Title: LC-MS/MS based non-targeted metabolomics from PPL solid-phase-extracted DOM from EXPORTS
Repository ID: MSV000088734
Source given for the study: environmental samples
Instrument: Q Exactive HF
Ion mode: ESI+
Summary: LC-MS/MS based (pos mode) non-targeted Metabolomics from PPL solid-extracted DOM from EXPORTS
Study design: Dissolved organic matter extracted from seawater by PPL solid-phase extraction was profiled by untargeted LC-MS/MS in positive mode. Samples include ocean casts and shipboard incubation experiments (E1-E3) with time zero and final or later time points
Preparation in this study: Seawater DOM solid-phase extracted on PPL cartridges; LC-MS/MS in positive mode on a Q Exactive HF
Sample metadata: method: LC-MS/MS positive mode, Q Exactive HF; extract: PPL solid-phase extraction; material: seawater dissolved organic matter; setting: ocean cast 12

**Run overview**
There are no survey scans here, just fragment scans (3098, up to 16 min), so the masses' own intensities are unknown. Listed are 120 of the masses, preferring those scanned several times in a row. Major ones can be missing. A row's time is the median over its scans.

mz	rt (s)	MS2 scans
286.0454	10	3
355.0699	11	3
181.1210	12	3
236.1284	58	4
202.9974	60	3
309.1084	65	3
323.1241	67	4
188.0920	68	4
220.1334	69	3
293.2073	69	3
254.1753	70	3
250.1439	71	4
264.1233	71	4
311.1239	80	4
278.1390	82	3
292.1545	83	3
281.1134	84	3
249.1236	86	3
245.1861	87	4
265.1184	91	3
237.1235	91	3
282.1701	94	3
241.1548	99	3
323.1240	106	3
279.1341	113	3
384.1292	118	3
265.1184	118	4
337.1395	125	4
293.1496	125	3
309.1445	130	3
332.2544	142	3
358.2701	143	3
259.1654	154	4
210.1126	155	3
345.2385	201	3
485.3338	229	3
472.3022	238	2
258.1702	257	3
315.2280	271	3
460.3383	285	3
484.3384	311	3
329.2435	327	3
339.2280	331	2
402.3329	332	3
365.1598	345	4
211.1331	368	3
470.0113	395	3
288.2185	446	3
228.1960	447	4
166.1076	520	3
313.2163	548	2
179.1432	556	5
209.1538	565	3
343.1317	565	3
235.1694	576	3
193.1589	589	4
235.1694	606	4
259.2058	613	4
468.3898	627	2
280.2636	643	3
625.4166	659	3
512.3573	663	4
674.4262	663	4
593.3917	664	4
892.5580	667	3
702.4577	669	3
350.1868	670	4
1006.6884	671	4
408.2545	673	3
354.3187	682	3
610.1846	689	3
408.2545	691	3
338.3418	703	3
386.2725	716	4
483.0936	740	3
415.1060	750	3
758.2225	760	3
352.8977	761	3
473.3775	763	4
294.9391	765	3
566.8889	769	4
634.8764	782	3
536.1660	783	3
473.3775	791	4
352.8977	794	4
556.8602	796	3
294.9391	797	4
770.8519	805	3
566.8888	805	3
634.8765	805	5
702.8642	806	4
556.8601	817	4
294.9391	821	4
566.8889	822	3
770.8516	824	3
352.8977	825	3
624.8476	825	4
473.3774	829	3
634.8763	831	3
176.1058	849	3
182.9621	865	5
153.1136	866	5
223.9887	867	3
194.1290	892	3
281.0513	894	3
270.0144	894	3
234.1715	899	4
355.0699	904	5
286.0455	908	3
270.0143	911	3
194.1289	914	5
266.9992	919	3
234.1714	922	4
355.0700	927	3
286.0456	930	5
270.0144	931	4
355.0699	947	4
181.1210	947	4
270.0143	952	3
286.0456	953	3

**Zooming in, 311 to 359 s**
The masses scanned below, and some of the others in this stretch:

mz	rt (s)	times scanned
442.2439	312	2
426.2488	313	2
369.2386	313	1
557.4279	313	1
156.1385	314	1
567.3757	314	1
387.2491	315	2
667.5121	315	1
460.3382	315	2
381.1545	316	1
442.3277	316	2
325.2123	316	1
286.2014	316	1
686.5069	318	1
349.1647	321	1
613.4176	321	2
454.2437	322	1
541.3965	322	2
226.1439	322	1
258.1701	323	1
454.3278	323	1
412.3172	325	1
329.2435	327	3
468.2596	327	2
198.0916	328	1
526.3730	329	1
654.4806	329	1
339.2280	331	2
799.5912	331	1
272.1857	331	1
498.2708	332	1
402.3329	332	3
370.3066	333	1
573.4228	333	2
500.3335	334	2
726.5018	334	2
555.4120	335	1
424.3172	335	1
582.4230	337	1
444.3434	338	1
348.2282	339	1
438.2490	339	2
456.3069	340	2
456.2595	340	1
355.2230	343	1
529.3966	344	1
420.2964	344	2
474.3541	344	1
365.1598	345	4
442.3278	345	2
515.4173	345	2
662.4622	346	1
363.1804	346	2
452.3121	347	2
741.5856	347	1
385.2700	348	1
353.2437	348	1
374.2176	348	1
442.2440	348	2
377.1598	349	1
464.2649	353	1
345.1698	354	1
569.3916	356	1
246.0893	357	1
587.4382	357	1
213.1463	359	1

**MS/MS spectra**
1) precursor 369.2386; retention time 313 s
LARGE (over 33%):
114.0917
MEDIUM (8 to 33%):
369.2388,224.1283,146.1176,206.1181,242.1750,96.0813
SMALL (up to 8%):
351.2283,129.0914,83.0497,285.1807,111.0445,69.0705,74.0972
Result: Ion formula C19H33N2O5+; adduct and structure open. Confidence 1.00. Class: Fatty Acyls.

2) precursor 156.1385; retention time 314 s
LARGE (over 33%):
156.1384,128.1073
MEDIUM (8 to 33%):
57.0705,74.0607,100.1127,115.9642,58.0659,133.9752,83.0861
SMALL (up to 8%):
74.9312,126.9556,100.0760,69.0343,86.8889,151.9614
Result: Ion C9H18NO+, likely [M+H]+ of C9H17NO; structure open. A better scan would help confirm this. Confidence 0.77.

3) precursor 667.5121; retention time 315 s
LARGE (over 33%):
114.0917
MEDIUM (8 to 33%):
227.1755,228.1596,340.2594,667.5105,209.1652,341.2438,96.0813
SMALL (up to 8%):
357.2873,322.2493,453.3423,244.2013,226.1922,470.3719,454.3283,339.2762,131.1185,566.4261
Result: Ion formula probably C35H67N6O6+. Confidence 0.54.
Possible structures for C35H66N6O6 [M+H]+ (probability): 12% CCCCC(=O)NCCCCCC(=O)NCCCCCC(=O)NCCCCCC(=O)NCCCCCC(=O)NCCCCCC(N)=O (in silico) | 88% none of these

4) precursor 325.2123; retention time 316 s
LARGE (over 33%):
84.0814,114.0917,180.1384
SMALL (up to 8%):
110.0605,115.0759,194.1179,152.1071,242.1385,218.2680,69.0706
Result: Ion C17H29N2O4+, likely [M+H]+ of C17H28N2O4; structure open. Confidence 0.95. Class: Fatty Acyls.

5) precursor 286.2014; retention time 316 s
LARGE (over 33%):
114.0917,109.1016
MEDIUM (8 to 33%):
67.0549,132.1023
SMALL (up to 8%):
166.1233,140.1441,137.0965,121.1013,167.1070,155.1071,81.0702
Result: Ion formula C15H28NO4+; adduct and structure open. Confidence 1.00.

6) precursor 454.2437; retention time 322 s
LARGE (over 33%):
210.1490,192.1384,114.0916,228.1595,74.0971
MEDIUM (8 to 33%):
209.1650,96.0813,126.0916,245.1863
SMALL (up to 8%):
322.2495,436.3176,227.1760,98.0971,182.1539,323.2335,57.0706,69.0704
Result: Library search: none. No formula scored well. Small ions: 126.0916 C7H12NO+, 114.0916 C6H12NO+, 96.0813 C6H10N+, 74.0971 C4H12N+.

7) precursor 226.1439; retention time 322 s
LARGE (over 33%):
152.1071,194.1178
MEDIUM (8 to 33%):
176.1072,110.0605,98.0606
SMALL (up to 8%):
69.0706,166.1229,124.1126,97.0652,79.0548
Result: Ion formula C12H20NO3+; adduct and structure open. Confidence 1.00.

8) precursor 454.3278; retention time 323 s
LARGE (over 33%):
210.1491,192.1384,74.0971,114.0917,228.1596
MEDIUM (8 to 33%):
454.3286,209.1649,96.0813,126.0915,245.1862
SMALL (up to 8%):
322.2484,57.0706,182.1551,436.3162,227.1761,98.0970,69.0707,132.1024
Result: Assigned product ions: 228.1596 C12H22NO3+, 210.1491 C12H20NO2+, 209.1649 C12H21N2O+, 192.1384 C12H18NO+, 114.0917 C6H12NO+, 74.0971 C4H12N+. Ion formula C24H44N3O5+; adduct and structure open. Confidence 0.97.

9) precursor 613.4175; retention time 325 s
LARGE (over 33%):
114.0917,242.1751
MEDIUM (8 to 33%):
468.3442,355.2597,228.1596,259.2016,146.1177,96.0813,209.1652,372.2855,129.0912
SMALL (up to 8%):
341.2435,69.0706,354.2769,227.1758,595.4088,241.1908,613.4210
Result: Ion C31H57N4O8+, likely [M+H]+ of C31H56N4O8; structure open. Confidence 0.97. Class: Fatty Acyls.

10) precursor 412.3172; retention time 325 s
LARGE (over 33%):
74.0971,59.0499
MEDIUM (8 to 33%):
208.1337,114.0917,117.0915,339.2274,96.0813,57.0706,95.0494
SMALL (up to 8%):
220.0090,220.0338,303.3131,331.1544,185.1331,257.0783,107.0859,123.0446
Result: Ion formula probably C22H42N3O4+. Another ion of the same compound would help confirm this. Confidence 0.64.

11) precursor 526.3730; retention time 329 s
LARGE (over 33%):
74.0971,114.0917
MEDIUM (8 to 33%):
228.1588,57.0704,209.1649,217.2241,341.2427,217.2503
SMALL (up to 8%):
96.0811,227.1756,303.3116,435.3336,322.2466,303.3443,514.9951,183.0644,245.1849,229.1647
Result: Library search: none. No formula scored well. Small ions: 114.0917 C6H12NO+, 96.0811 C6H10N+, 74.0971 C4H12N+, 57.0704 C4H9+.

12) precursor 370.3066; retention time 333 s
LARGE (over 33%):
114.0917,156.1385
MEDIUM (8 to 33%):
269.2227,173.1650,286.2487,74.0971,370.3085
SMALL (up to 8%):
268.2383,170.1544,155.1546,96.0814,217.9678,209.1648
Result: Peaks explained: 269.2227 C15H29N2O2+, 173.1650 C9H21N2O+, 156.1385 C9H18NO+, 114.0917 C6H12NO+. Ion C20H40N3O3+, likely [M+H]+ of C20H39N3O3; structure open. Confidence 0.97. Class: Fatty Acyls.

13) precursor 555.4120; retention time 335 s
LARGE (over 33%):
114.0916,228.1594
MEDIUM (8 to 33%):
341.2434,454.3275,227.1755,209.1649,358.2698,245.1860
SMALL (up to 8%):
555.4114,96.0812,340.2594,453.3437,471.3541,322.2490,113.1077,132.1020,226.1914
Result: Ion C29H55N4O6+, likely [M+H]+ of C29H54N4O6; structure open. Confidence 0.93.
Possible structures for C29H54N4O6 [M+H]+ (probability): 16% CCCCC(=O)NCCCCCC(=O)NCCCCCC(=O)NCCCCCC(=O)NCCCCCC(=O)O (in silico) | 84% none of these

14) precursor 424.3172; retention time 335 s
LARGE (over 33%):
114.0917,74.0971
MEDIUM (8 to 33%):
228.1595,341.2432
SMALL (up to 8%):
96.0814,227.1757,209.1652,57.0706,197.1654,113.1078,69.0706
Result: Ion formula C23H42N3O4+; adduct and structure open. Another ion of the same compound would help confirm this. Confidence 0.95.

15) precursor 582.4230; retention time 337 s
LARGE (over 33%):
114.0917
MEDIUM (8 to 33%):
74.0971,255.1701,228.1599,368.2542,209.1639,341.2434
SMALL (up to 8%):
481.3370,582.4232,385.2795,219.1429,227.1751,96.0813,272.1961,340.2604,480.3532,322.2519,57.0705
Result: Ion formula probably C30H56N5O6+. Another ion of the same compound would help confirm this. Confidence 0.64.

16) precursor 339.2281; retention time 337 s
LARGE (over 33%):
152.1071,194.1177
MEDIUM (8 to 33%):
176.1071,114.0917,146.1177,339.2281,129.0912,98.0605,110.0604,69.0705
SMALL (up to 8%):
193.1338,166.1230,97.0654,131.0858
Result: Ion formula C18H31N2O4+; adduct and structure open. Confidence 0.99. Class: Fatty Acyls.

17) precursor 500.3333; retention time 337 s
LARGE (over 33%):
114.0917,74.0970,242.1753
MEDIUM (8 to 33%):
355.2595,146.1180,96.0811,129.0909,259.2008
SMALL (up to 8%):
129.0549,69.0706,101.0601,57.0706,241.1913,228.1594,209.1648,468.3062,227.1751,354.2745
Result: Ion C25H46N3O7+, likely [M+H]+ of C25H45N3O7; structure open. Confidence 0.98. Class: Fatty Acyls.

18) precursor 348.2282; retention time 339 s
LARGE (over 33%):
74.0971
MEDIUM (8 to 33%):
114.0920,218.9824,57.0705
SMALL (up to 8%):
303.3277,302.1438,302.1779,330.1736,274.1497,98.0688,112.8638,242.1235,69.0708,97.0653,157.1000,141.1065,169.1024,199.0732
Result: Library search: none. Tentative formulas, best first: C19H30N3O3+, score 0.30. Small ions: 114.0920 C6H12NO+, 74.0971 C4H12N+, 57.0705 C4H9+.

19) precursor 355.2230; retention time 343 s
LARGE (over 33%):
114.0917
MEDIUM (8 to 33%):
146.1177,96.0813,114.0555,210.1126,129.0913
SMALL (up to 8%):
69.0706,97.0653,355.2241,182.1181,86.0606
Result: Assigned ions: 146.1177 C7H16NO2+, 114.0917 C6H12NO+, 96.0813 C6H10N+. Ion formula C18H31N2O5+; adduct and structure open. Confidence 0.96.

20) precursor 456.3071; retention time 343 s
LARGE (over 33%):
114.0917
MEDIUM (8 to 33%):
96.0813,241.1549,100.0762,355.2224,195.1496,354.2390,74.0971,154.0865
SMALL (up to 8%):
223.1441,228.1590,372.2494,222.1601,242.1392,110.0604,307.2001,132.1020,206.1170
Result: Ion formula probably C23H42N3O6+. Another ion of the same compound would help confirm this. Confidence 0.80.

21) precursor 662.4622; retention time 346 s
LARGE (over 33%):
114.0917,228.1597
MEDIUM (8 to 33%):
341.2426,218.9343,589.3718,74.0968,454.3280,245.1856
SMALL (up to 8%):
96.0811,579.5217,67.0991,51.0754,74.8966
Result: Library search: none. No formula scored well. Small ions: 114.0917 C6H12NO+, 96.0811 C6H10N+, 74.0968 C4H12N+.

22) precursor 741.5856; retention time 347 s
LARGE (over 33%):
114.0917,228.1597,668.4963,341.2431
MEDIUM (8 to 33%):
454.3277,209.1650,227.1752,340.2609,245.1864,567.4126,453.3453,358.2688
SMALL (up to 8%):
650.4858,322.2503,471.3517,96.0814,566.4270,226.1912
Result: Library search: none. No formula scored well. Small ions: 114.0917 C6H12NO+, 96.0814 C6H10N+.

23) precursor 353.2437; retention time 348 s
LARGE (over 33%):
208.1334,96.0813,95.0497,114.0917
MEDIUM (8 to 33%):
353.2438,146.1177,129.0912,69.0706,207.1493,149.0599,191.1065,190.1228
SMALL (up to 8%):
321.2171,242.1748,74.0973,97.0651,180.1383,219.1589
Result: Ion formula C19H33N2O4+; adduct and structure open. Confidence 0.99. Class: Fatty Acyls.

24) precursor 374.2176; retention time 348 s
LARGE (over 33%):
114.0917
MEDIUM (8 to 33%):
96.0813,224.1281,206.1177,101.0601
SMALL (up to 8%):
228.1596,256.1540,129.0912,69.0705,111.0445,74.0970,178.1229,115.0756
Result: Peaks explained: 224.1281 C12H18NO3+, 114.0917 C6H12NO+, 96.0813 C6H10N+. Ion C18H32NO7+, likely [M+H]+ of C18H31NO7; structure open. Confidence 0.99.

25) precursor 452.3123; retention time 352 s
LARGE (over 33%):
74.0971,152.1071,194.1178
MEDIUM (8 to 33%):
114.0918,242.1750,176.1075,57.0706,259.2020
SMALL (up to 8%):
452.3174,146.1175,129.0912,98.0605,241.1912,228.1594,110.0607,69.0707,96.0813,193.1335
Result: Ion C24H42N3O5+, likely [M+H]+ of C24H41N3O5; structure open. Confidence 0.91.

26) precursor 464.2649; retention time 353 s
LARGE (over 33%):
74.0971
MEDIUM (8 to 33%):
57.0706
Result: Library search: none. No formula scored well. Small ions: 74.0971 C4H12N+, 57.0706 C4H9+.

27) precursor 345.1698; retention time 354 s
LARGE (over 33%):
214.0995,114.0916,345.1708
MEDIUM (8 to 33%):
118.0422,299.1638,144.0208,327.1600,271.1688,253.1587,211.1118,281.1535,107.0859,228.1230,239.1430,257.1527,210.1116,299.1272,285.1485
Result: Ion formula C20H25O5+; adduct and structure open. Confidence 1.00.

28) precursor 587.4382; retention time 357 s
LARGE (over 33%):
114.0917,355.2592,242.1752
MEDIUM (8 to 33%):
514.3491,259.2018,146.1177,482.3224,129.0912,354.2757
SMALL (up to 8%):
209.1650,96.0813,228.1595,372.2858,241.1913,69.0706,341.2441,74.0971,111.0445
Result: Ion C30H59N4O7+, likely [M+NH4]+ of C30H55N3O7; structure open. Confidence 0.95.

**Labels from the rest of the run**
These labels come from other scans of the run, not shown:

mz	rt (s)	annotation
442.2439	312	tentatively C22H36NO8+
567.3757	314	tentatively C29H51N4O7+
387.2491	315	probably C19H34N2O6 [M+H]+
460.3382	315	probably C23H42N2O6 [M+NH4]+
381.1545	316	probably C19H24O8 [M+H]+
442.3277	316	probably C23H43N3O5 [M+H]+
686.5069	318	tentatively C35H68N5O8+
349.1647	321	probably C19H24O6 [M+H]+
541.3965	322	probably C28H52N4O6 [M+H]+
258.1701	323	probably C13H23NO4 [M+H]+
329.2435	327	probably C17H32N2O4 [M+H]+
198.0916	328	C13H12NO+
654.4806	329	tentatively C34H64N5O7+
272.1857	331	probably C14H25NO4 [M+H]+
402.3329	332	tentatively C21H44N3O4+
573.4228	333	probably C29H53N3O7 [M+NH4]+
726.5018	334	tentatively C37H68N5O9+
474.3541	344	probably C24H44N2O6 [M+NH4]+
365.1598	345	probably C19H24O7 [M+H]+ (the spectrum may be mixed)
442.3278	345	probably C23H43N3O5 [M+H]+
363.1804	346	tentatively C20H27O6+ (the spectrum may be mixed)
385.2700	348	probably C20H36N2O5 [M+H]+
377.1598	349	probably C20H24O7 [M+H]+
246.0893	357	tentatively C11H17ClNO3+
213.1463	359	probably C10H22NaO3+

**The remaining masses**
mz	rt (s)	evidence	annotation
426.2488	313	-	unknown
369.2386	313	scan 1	C19H33N2O5+
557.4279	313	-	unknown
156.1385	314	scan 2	probably C9H17NO [M+H]+
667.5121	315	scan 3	tentatively C35H67N6O6+
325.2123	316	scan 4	probably C17H28N2O4 [M+H]+
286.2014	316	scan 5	C15H28NO4+
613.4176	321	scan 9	probably C31H56N4O8 [M+H]+
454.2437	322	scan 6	unknown
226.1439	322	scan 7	C12H20NO3+
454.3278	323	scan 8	C24H44N3O5+
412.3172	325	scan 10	tentatively C22H42N3O4+
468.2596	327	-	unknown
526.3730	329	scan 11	unknown
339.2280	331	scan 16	C18H31N2O4+
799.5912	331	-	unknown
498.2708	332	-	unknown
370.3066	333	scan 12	probably C20H39N3O3 [M+H]+
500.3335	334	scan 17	probably C25H45N3O7 [M+H]+
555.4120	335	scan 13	probably C29H54N4O6 [M+H]+
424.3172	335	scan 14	probably C23H42N3O4+
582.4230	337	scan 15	tentatively C30H56N5O6+
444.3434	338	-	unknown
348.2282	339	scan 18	unknown
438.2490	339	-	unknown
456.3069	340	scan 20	tentatively C23H42N3O6+
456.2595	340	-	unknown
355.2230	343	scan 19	C18H31N2O5+
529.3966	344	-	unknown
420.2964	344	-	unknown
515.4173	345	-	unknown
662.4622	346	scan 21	unknown
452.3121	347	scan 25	probably C24H41N3O5 [M+H]+
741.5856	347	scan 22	unknown
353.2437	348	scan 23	C19H33N2O4+
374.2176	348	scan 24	probably C18H31NO7 [M+H]+
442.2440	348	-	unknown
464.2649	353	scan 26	unknown
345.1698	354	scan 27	C20H25O5+
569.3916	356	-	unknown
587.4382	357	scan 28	probably C30H55N3O7 [M+NH4]+